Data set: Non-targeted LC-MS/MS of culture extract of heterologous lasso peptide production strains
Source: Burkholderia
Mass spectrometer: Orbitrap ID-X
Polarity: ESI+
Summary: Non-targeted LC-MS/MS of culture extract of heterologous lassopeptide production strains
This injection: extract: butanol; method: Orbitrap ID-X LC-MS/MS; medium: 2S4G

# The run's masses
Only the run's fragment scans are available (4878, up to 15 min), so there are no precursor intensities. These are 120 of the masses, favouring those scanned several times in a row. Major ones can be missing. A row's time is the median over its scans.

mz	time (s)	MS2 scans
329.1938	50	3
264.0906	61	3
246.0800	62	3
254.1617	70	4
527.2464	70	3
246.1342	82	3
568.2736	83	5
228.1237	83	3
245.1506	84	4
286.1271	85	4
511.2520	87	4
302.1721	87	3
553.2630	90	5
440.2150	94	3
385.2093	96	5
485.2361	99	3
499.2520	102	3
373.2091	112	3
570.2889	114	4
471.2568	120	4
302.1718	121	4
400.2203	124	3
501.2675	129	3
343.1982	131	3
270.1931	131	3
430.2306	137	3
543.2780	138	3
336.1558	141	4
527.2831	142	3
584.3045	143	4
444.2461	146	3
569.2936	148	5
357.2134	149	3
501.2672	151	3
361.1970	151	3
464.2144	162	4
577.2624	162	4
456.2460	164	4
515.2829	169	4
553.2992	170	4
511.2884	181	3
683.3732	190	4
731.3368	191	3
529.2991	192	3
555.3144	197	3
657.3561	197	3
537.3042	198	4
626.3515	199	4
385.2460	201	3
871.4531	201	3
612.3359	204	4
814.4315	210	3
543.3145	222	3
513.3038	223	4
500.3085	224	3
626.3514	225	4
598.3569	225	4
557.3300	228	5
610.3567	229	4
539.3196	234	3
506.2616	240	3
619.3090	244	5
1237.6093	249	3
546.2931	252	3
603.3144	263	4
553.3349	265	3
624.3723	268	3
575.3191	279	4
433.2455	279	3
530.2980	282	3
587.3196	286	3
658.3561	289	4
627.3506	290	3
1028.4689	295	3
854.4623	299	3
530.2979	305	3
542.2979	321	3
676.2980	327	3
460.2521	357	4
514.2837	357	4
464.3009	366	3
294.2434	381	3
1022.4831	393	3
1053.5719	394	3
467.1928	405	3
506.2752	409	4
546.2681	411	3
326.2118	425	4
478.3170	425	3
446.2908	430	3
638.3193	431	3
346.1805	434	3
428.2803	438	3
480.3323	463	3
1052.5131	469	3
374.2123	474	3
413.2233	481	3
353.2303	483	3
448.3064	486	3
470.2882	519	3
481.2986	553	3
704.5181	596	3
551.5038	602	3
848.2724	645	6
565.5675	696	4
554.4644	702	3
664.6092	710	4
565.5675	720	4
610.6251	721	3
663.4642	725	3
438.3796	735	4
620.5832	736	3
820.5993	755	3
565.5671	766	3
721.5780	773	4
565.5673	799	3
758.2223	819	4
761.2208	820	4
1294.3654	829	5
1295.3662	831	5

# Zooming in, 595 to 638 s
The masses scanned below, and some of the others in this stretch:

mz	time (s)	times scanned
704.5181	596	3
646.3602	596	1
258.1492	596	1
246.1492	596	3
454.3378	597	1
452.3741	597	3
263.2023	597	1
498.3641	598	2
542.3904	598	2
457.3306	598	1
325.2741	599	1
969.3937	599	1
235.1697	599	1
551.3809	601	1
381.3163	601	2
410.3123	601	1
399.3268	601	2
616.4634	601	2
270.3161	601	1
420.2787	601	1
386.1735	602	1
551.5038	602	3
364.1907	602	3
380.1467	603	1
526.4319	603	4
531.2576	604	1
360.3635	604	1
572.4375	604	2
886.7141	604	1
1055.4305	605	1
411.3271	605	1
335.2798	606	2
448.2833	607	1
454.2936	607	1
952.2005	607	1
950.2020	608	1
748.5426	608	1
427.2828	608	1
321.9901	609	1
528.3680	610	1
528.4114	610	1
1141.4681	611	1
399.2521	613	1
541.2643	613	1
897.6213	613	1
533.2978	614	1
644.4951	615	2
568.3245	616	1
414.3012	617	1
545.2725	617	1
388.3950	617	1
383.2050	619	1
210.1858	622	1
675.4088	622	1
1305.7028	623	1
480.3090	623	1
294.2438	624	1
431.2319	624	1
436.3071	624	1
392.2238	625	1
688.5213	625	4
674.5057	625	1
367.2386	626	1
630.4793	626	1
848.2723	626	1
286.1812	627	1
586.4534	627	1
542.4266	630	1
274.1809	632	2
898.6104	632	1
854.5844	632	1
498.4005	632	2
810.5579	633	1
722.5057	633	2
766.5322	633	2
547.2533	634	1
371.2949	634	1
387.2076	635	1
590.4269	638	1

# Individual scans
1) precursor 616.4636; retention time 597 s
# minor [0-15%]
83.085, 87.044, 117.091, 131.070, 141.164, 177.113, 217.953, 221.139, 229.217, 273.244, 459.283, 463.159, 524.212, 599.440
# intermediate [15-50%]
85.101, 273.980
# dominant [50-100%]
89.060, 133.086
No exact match. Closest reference: Polidocanol, CCCCCCCCCCCCOCCOCCOCCOCCOCCOCCOCCOCCOCCO ([M+NH4]+ 600.4681), shifted by +15.9949 (+O). Likely C30H62O11, observed as [M+NH4]+. The link is tentative.
Fragment ions:
  273.244 C16H33O3+
  229.217 C14H29O2+
  221.139 C10H21O5+
  177.113 C8H17O4+
  133.086 C6H13O3+
  131.070 C6H11O3+
  117.091 C6H13O2+
  89.060 C4H9O2+
  87.044 C4H7O2+
  85.101 C6H13+
  83.085 C6H11+

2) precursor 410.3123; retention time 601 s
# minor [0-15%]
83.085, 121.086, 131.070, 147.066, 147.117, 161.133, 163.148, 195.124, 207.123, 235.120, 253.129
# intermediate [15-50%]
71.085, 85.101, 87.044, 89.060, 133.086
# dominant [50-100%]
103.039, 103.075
[M+NH4]+ of C20H40O7; a weak lead is 2-[2-[2-[2-(2-decoxyethoxy)ethoxy]ethoxy]ethoxy]acetic acid, CCCCCCCCCCOCCOCCOCCOCCOCC(=O)O or something close to it. Confidence 0.60.
Fragment ions:
  253.129 C10H21O7+
  207.123 C9H19O5+
  163.148 C12H19+
  161.133 C12H17+
  147.117 C11H15+
  147.066 C6H11O4+
  133.086 C6H13O3+
  131.070 C6H11O3+
  121.086 C5H13O3+
  103.075 C5H11O2+
  103.039 C4H7O3+
  89.060 C4H9O2+
  87.044 C4H7O2+
  85.101 C6H13+
  83.085 C6H11+
  71.085 C5H11+

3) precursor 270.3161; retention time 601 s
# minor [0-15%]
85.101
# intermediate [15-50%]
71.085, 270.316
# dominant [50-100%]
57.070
Composition C18H40N+; not identified further. Confidence 1.00.
Fragment ions:
  270.316 C18H40N+ precursor
  85.101 C6H13+
  71.085 C5H11+
  57.070 C4H9+

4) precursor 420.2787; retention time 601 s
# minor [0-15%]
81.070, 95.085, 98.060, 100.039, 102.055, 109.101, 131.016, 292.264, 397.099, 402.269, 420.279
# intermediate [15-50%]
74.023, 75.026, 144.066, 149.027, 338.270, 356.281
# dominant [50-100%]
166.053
Likely formula C21H41NO5S ([M+H]+, ion C21H42NO5S+). Confidence 0.99.
Fragment ions:
  420.279 C21H42NO5S+ precursor
  356.281 C20H38NO4+ (loss of CH4OS)
  338.270 C20H36NO3+
  292.264 C19H34NO+
  166.053 C5H12NO3S+
  149.027 C5H9O3S+
  144.066 C6H10NO3+
  131.016 C5H7O2S+
  102.055 C4H8NO2+
  100.039 C4H6NO2+
  98.060 C5H8NO+
  75.026 C3H7S+
  74.023 C2H4NO2+
Ranked candidates for C21H41NO5S [M+H]+:
  CCCCCCCCCCCCCC(O)CC(=O)NC(CCS(C)=O)C(=O)O (in silico), p=15%
  not listed, p=85%

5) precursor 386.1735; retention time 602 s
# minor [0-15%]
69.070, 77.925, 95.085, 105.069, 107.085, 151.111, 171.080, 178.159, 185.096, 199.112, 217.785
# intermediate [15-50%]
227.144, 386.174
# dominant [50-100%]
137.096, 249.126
Likely formula C23H25NO3 ([M+Na]+, ion C23H25NNaO3+). Another ion of the same compound would help confirm this. Confidence 0.78.
Fragment ions:
  386.174 C23H25NNaO3+ precursor
  249.126 C16H18NaO+
  227.144 C16H19O+
  199.112 C14H15O+
  185.096 C13H13O+
  178.159 C12H20N+
  171.080 C12H11O+
  151.111 C10H15O+
  137.096 C9H13O+
  107.085 C8H11+
  105.069 C8H9+
  95.085 C7H11+
  69.070 C5H9+

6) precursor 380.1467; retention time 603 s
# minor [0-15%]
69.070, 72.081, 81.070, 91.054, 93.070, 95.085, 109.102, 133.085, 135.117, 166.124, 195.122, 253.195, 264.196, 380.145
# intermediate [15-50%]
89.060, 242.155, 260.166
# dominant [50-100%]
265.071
Small ions: 135.117 C10H15+, 109.102 C8H13+, 95.085 C7H11+, 93.070 C7H9+, 91.054 C7H7+, 89.060 C4H9O2+, 81.070 C6H9+, 72.081 C4H10N+, 69.070 C5H9+. Possible markers: 89.060 (polyethylene glycol unit).

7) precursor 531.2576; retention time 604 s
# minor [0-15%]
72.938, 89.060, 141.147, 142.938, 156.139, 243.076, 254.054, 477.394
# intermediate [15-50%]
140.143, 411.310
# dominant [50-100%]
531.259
Small ions: 140.143 C9H18N+, 89.060 C4H9O2+. Possible markers: 89.060 (polyethylene glycol unit).

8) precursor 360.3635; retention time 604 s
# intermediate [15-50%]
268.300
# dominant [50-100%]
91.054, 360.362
Cetalkonium, CCCCCCCCCCCCCCCC[N+](C)(C)Cc1ccccc1 or a close isomer (C25H46N, [M]+). Confidence 0.97.
Fragment ions:
  360.362 C25H46N+ precursor
  268.300 C18H38N+ (loss of C7H8)
  91.054 C7H7+

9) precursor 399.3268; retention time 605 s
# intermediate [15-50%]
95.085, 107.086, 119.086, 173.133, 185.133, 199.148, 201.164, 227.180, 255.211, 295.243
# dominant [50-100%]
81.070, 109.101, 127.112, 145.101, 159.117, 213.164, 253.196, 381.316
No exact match. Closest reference: Ergosterol, CC(C)C(C)C=CC(C)C1CCC2C3=CC=C4CC(O)CCC4(C)C3CCC21C ([M+H]+ 397.3465), shifted by +1.9793 (+O -CH2). So [M+H]+ of C27H42O2. Treat the relationship as a lead only.
Fragment ions:
  381.316 C27H41O+ (loss of H2O)
  295.243 C22H31+
  255.211 C19H27+
  253.196 C19H25+
  227.180 C17H23+
  213.164 C16H21+
  201.164 C15H21+
  199.148 C15H19+
  185.133 C14H17+
  173.133 C13H17+
  159.117 C12H15+
  145.101 C11H13+
  127.112 C8H15O+
  119.086 C9H11+
  109.101 C8H13+
  107.086 C8H11+
  95.085 C7H11+
  81.070 C6H9+

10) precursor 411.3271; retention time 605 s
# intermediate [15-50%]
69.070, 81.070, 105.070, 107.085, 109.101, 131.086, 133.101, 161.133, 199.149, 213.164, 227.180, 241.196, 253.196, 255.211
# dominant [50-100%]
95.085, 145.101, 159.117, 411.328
Composition C28H43O2+; not identified further. Confidence 0.98.
Fragment ions:
  411.328 C28H43O2+ precursor
  255.211 C19H27+
  253.196 C19H25+
  241.196 C18H25+
  227.180 C17H23+
  213.164 C16H21+
  199.149 C15H19+
  161.133 C12H17+
  159.117 C12H15+
  145.101 C11H13+
  133.101 C10H13+
  131.086 C10H11+
  109.101 C8H13+
  107.085 C8H11+
  105.070 C8H9+
  95.085 C7H11+
  81.070 C6H9+
  69.070 C5H9+

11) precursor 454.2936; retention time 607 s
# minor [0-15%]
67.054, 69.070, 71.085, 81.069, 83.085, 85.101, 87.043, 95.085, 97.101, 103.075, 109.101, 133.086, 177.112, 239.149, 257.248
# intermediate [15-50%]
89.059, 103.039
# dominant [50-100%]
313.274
Lipid: LPE 16:0 (C21H44NO7P, [M+H]+).
Fragment ions:
  313.274 C19H37O3+
  133.086 C6H13O3+
  109.101 C8H13+
  103.075 C5H11O2+
  103.039 C4H7O3+
  95.085 C7H11+
  89.059 C4H9O2+
  85.101 C6H13+
  83.085 C6H11+
  81.069 C6H9+
  71.085 C5H11+
  69.070 C5H9+

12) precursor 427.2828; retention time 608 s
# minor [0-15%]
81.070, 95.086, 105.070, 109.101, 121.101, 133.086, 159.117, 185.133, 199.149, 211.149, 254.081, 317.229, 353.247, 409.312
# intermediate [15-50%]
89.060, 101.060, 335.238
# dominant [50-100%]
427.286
Small ions: 159.117 C12H15+, 133.086 C6H13O3+, 121.101 C9H13+, 109.101 C8H13+, 105.070 C8H9+, 101.060 C5H9O2+, 95.086 C7H11+, 89.060 C4H9O2+, 81.070 C6H9+. Possible markers: 133.086 (polyethylene glycol unit), 89.060 (polyethylene glycol unit).

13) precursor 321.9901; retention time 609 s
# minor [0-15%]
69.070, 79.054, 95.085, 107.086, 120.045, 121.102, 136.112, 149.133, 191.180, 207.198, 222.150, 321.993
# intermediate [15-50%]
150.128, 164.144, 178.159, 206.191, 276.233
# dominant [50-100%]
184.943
Small ions: 121.102 C9H13+, 107.086 C8H11+, 95.085 C7H11+, 79.054 C6H7+, 69.070 C5H9+.

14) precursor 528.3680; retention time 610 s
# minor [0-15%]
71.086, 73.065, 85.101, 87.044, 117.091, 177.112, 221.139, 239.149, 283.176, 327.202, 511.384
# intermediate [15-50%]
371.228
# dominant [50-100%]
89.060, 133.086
Small ions: 133.086 C6H13O3+, 89.060 C4H9O2+, 87.044 C4H7O2+, 85.101 C6H13+, 71.086 C5H11+. Possible markers: 133.086 (polyethylene glycol unit), 89.060 (polyethylene glycol unit).

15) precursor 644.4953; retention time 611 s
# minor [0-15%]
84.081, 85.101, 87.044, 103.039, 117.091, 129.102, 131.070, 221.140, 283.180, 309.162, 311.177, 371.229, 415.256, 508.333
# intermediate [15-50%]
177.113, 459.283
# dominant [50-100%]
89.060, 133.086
Likely formula C32H66O11 ([M+NH4]+, ion C32H70NO11+). Confidence 0.89.
Fragment ions:
  415.256 C18H39O10+
  177.113 C8H17O4+
  133.086 C6H13O3+
  89.060 C4H9O2+
  87.044 C4H7O2+
Ranked candidates for C32H66O11 [M+NH4]+:
  CCCCCCCCCCCCOCCOCCOCCOCCOCCOCCOCCOCCOCCOCCO, p=37%
  CC(C)CC(C)CC(CC(C)C)OCCOCCOCCOCCOCCOCCOCCOCCOCCOCCO, p=6%
  CCCCCCCCCCC(C)OCCOCCOCCOCCOCCOCCOCCOCCOCCOCCO (in silico), p=4%
  not listed, p=53%

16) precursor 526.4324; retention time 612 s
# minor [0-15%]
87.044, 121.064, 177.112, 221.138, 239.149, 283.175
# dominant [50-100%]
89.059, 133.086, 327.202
Likely formula C27H56O8 ([M+NH4]+, ion C27H60NO8+). Confidence 0.99.
Fragment ions:
  327.202 C14H31O8+
  283.175 C12H27O7+
  239.149 C10H23O6+
Ranked candidates for C27H56O8 [M+NH4]+:
  CCCCCCCCCCCCCOCCOCCOCCOCCOCCOCCOCCO, p=19%
  CCCCCCCCCCCC(C)OCCOCCOCCOCCOCCOCCOCCO (in silico), p=10%
  not listed, p=71%

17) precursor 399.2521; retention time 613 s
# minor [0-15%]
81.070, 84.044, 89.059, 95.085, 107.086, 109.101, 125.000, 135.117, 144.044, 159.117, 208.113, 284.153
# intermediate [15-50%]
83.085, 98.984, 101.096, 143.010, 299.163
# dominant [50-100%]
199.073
Tentative: Tri(butoxyethyl)phosphate (C18H39O7P, [M+H]+), CCCCOCCOP(=O)(OCCOCCCC)OCCOCCCC, or a close isomer.
Fragment ions:
  299.163 C12H28O6P+
  199.073 C6H16O5P+
  143.010 C2H8O5P+
  125.000 C2H6O4P+
  101.096 C6H13O+
  98.984 H4O4P+
  83.085 C6H11+

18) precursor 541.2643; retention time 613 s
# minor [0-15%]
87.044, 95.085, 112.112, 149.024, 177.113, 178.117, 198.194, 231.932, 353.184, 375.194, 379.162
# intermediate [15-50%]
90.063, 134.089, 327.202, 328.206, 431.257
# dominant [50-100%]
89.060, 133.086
[M+K]+ of C22H46O12; best candidate, uncertain: undecaethylene glycol, OCCOCCOCCOCCOCCOCCOCCOCCOCCOCCOCCO. Confidence 0.68.
Fragment ions:
  375.194 C20H32KO4+
  327.202 C14H31O8+
  177.113 C8H17O4+
  149.024 C8H5O3+
  133.086 C6H13O3+
  89.060 C4H9O2+
  87.044 C4H7O2+
Ranked candidates for C22H46O12 [M+K]+:
  undecaethylene glycol, OCCOCCOCCOCCOCCOCCOCCOCCOCCOCCOCCO, p=68%
  not listed, p=32%

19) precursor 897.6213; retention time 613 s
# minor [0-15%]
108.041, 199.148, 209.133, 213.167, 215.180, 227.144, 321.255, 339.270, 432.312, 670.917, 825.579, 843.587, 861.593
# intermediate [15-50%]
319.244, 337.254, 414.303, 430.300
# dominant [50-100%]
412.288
Likely formula C52H84N2O10 ([M+H]+, ion C52H85N2O10+). Confidence 0.71.
Fragment ions:
  843.587 C52H79N2O7+ (loss of 3 H2O)
  825.579 C52H77N2O6+
  432.312 C26H42NO4+
  430.300 C29H38N2O+•
  414.303 C29H38N2+•
  412.288 C29H36N2+•
  339.270 C24H35O+
  337.254 C24H33O+
  321.255 C19H33N2O2+
  227.144 C16H19O+
  209.133 C16H17+
Ranked candidates for C52H84N2O10 [M+H]+:
  CC(CCC(=O)NCC(=O)O)C1CCC2C3C(O)CC4CC(OC(=O)CNC(=O)CCC(C)C5CCC6C7C(O)CC8CC(O)CCC8(C)C7CC(O)C56C)CCC4(C)C3CCC12C (in silico), p=13%
  CC(CCC(=O)NCC(=O)OC1CCC2(C)C(C1)CC(O)C1C2CC(O)C2(C)C(C(C)CCC(=O)NCC(=O)O)CCC12)C1CCC2C3CCC4CC(O)CCC4(C)C3CC(O)C12C (in silico), p=5%
  not listed, p=82%

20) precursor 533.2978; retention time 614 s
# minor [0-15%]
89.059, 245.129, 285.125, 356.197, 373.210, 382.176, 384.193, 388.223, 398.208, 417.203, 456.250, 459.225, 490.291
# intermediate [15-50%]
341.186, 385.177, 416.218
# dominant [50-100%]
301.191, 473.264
Losses from the precursor: HNCO to 490.291. Small ions: 89.059 C4H9O2+. Candidate ion formulas, none certain: C27H41N4O7+, score 0.21.

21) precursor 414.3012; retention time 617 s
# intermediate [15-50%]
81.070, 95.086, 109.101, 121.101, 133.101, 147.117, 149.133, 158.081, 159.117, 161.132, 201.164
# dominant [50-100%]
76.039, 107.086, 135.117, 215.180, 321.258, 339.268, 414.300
Composition C26H40NO3+; not identified further. Possibly formed in the source. Confidence 1.00.
Fragment ions:
  414.300 C26H40NO3+ precursor
  339.268 C24H35O+ (loss of C2H5NO2)
  321.258 C24H33+ (loss of C2H7NO3)
  215.180 C16H23+
  201.164 C15H21+
  161.132 C12H17+
  159.117 C12H15+
  158.081 C7H12NO3+
  149.133 C11H17+
  147.117 C11H15+
  135.117 C10H15+
  133.101 C10H13+
  121.101 C9H13+
  109.101 C8H13+
  107.086 C8H11+
  95.086 C7H11+
  81.070 C6H9+
  76.039 C2H6NO2+

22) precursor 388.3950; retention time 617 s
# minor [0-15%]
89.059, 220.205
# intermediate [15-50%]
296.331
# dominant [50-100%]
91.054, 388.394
N-Benzyldimethylstearyl ammonium, CCCCCCCCCCCCCCCCCC[N+](C)(C)Cc1ccccc1 or a close isomer (C27H50N, [M]+). Confidence 0.98.
Fragment ions:
  388.394 C27H50N+ precursor
  296.331 C20H42N+ (loss of C7H8)
  220.205 C15H26N+
  91.054 C7H7+

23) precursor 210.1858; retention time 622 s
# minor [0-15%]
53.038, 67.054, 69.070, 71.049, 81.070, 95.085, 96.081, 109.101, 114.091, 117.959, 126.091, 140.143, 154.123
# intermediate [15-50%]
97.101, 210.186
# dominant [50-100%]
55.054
Composition C13H24NO+; not identified further. Confidence 1.00.
Fragment ions:
  210.186 C13H24NO+ precursor
  140.143 C9H18N+ (loss of C4H6O)
  114.091 C6H12NO+ (loss of C7H12)
  97.101 C7H13+
  81.070 C6H9+
  69.070 C5H9+
  55.054 C4H7+

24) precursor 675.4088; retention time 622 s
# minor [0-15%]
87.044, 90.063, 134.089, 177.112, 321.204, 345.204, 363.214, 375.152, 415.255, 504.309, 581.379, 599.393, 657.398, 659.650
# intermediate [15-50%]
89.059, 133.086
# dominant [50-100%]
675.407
Likely formula C36H60O10 ([M+Na]+, ion C36H60NaO10+). Confidence 0.77.
Fragment ions:
  675.407 C36H60NaO10+ precursor
  657.398 C36H58NaO9+ (loss of H2O)
  415.255 C18H39O10+
  363.214 C19H32NaO5+
  345.204 C19H30NaO4+
  321.204 C17H30NaO4+
  87.044 C4H7O2+
Ranked candidates for C36H60O10 [M+Na]+:
  Fumihopaside A, CC(O)(C(=O)O)C1CCC2(C)C1CCC1(C)C2CCC2C3(C)CCC(O)C(C)(COC4OC(CO)C(O)C(O)C4O)C3CCC21C, p=12%
  CC(C)(O)C1CCC(C)(C2C(O)CC3(C)C4CC(O)C5C(C)(C)C(OC6OC(CO)C(O)C(O)C6O)CCC56CC46CCC23C)O1, p=6%
  not listed, p=82%

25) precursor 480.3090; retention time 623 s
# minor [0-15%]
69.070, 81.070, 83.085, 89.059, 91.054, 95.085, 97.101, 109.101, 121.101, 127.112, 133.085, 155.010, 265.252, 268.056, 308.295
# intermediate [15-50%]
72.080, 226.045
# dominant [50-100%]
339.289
Lipid: LPE 18:1 (C23H46NO7P, [M+H]+).
Fragment ions:
  339.289 C21H39O3+
  308.295 C20H38NO+
  155.010 C3H8O5P+
  133.085 C6H13O3+
  121.101 C9H13+
  109.101 C8H13+
  95.085 C7H11+
  91.054 C7H7+
  89.059 C4H9O2+
  81.070 C6H9+
  72.080 C4H10N+
  69.070 C5H9+

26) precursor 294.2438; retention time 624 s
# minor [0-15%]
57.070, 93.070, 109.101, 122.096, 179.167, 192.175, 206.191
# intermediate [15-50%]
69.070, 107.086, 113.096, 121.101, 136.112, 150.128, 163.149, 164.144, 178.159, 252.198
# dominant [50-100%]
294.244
Likely formula C18H31NO2 ([M+H]+, ion C18H32NO2+). Confidence 0.86.
Fragment ions:
  294.244 C18H32NO2+ precursor
  206.191 C14H24N+ (loss of C4H8O2)
  192.175 C13H22N+
  178.159 C12H20N+
  164.144 C11H18N+
  163.149 C12H19+
  150.128 C10H16N+
  136.112 C9H14N+
  122.096 C8H12N+
  121.101 C9H13+
  113.096 C7H13O+
  109.101 C8H13+
  107.086 C8H11+
  93.070 C7H9+
  69.070 C5H9+
  57.070 C4H9+

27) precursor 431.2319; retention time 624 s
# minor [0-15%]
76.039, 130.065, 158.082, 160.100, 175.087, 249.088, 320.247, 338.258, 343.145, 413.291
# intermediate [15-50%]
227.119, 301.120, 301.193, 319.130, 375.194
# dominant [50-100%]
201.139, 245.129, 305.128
Small ions: 158.082 C7H12NO3+, 130.065 C9H8N+, 76.039 C2H6NO2+.

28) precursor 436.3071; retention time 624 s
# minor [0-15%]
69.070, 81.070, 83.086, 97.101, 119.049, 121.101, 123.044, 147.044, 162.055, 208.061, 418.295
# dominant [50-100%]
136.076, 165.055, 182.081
Likely formula C25H41NO5 ([M+H]+, ion C25H42NO5+). Confidence 0.99. Likely class: Carboxylic acids and derivatives.
Fragment ions:
  182.081 C9H12NO3+
  165.055 C9H9O3+
  162.055 C9H8NO2+
  147.044 C9H7O2+
  136.076 C8H10NO+
  123.044 C7H7O2+
  119.049 C8H7O+

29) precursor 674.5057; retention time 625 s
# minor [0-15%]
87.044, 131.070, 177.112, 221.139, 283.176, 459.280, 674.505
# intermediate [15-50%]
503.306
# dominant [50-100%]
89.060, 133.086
Likely formula C33H68O12 ([M+NH4]+, ion C33H72NO12+). Confidence 0.95.
Fragment ions:
  674.505 C33H72NO12+ precursor
  503.306 C22H47O12+
  177.112 C8H17O4+
  133.086 C6H13O3+
  89.060 C4H9O2+
  87.044 C4H7O2+
Ranked candidates for C33H68O12 [M+NH4]+:
  CCCCCCCCCCCOCCOCCOCCOCCOCCOCCOCCOCCOCCOCCOCCO, p=26%
  CCCCCCCCCC(C)OCCOCCOCCOCCOCCOCCOCCOCCOCCOCCOCCO (in silico), p=4%
  not listed, p=70%

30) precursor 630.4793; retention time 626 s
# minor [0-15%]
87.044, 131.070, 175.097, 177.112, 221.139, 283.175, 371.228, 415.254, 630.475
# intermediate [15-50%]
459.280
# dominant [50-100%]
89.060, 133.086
Likely formula C31H64O11 ([M+NH4]+, ion C31H68NO11+). Confidence 0.99.
Fragment ions:
  630.475 C31H68NO11+ precursor
  459.280 C20H43O11+
  177.112 C8H17O4+
  133.086 C6H13O3+
  89.060 C4H9O2+
  87.044 C4H7O2+
Ranked candidates for C31H64O11 [M+NH4]+:
  CCCCCCCCCCCOCCOCCOCCOCCOCCOCCOCCOCCOCCOCCO, p=13%
  CCCCCCCCCC(C)OCCOCCOCCOCCOCCOCCOCCOCCOCCOCCO (in silico), p=3%
  not listed, p=84%

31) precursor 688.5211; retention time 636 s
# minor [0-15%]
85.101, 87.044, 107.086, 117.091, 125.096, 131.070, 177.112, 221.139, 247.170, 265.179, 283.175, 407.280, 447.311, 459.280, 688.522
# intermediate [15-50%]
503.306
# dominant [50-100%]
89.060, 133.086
Likely formula C34H70O12 ([M+NH4]+, ion C34H74NO12+). Confidence 0.88. Likely class: Organooxygen compounds.
Fragment ions:
  688.522 C34H74NO12+ precursor
  503.306 C22H47O12+
  177.112 C8H17O4+
  133.086 C6H13O3+
  125.096 C8H13O+
  89.060 C4H9O2+
  87.044 C4H7O2+
Ranked candidates for C34H70O12 [M+NH4]+:
  CCCCCCCCCCCCOCCOCCOCCOCCOCCOCCOCCOCCOCCOCCOCCO, p=36%
  CCCCCCCCCCC(C)OCCOCCOCCOCCOCCOCCOCCOCCOCCOCCOCCO (in silico), p=4%
  not listed, p=60%

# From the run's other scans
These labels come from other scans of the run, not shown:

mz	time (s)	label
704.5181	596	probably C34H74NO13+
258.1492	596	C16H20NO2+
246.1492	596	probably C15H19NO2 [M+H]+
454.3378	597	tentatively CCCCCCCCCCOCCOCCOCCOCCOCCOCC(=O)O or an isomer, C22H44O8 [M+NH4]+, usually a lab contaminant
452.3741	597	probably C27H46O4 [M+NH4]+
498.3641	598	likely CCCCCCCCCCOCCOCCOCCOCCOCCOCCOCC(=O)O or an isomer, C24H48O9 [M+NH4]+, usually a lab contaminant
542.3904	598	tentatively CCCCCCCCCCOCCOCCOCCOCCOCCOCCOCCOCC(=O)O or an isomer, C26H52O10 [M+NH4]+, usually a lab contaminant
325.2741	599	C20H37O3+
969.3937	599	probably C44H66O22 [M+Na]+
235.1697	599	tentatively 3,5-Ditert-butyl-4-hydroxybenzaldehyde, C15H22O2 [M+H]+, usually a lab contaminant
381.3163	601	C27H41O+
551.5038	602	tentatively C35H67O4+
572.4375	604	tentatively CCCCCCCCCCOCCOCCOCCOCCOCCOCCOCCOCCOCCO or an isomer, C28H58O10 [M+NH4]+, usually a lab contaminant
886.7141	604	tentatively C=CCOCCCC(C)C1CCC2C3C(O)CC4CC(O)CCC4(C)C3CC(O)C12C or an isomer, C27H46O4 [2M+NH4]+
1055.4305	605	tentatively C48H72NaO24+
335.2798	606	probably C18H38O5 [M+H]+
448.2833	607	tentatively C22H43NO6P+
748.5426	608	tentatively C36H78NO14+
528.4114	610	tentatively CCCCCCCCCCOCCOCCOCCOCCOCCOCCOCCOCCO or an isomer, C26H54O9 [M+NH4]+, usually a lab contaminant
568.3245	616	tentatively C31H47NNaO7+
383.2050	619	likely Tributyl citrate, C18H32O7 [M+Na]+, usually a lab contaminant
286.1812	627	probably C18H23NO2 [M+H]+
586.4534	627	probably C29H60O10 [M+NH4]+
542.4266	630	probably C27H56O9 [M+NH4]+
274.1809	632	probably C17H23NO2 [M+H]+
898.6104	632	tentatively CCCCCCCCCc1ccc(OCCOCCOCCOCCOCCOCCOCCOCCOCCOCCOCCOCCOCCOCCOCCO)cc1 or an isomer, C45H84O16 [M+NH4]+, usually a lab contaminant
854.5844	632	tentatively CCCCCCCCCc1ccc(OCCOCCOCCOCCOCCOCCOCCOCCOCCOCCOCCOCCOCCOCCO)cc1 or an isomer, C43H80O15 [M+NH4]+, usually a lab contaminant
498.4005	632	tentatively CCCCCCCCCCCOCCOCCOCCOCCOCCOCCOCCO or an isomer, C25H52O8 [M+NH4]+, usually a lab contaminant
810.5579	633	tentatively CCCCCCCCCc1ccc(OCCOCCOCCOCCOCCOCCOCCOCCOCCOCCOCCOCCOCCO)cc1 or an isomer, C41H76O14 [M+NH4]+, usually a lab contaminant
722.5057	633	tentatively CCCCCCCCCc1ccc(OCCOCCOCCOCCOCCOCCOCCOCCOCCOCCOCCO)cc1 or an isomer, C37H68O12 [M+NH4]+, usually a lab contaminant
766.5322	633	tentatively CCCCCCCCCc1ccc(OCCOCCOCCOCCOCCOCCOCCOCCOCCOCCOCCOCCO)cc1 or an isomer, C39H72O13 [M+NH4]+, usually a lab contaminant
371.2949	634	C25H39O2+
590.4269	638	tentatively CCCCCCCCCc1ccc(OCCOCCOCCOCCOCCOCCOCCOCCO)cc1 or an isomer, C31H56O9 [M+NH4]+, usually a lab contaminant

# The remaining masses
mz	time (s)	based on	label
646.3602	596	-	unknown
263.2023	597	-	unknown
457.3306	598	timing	probably [M+Na]+ of the molecule that gives 452.3741 (C27H46O4)
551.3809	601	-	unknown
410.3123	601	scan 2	tentatively 2-[2-[2-[2-(2-decoxyethoxy)ethoxy]ethoxy]ethoxy]acetic acid or an isomer, C20H40O7 [M+NH4]+, usually a lab contaminant
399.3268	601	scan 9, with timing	probably [M+H-2H2O]+ of the molecule that gives 886.7141 (C27H46O4)
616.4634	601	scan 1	probably C30H62O11 [M+NH4]+
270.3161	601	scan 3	C18H40N+
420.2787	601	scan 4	probably C21H41NO5S [M+H]+
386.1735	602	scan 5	probably C23H25NO3 [M+Na]+
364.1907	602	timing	probably [M+H]+ of the molecule that gives 386.1735 (C23H25NO3)
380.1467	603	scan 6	unknown
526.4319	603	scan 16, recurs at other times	probably C27H56O8 [M+NH4]+ (perhaps background, or a peak's tail)
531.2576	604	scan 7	unknown
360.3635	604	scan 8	Cetalkonium or an isomer, C25H46N [M]+, usually a lab contaminant
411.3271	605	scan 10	C28H43O2+
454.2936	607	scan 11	LPE 16:0, C21H44NO7P [M+H]+
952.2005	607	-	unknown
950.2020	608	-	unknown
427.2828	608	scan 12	unknown
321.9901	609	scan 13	unknown
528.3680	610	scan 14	unknown
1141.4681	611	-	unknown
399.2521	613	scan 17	tentatively Tri(butoxyethyl)phosphate or an isomer, C18H39O7P [M+H]+, usually a lab contaminant
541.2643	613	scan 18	tentatively undecaethylene glycol, C22H46O12 [M+K]+, usually a lab contaminant
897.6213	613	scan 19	probably C52H84N2O10 [M+H]+
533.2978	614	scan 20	unknown
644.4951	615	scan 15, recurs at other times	probably C32H66O11 [M+NH4]+ (perhaps background, or a peak's tail)
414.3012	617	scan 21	C26H40NO3+
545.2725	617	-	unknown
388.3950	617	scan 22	N-Benzyldimethylstearyl ammonium or an isomer, C27H50N [M]+, usually a lab contaminant
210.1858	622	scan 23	C13H24NO+
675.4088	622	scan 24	probably C36H60O10 [M+Na]+
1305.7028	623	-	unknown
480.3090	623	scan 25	LPE 18:1, C23H46NO7P [M+H]+
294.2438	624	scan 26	probably C18H31NO2 [M+H]+
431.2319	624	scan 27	unknown
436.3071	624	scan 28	probably C25H41NO5 [M+H]+
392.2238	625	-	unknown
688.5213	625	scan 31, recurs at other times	probably C34H70O12 [M+NH4]+ (perhaps background, or a peak's tail)
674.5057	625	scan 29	probably C33H68O12 [M+NH4]+
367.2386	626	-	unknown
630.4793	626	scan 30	probably C31H64O11 [M+NH4]+
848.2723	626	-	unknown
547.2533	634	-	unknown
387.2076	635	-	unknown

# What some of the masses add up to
- At 597 s, 2 masses probably come from one molecule, C27H46O4: 452.3741 [M+NH4]+ and 457.3306 [M+Na]+.
- At 602 s, 2 masses probably come from one molecule, C23H25NO3: 386.1735 [M+Na]+ and 364.1907 [M+H]+.
- At 604 s, 2 masses probably come from one molecule, tentatively C=CCOCCCC(C)C1CCC2C3C(O)CC4CC(O)CCC4(C)C3CC(O)C12C or an isomer (C27H46O4): 886.7141 [2M+NH4]+ and 399.3268 [M+H-2H2O]+.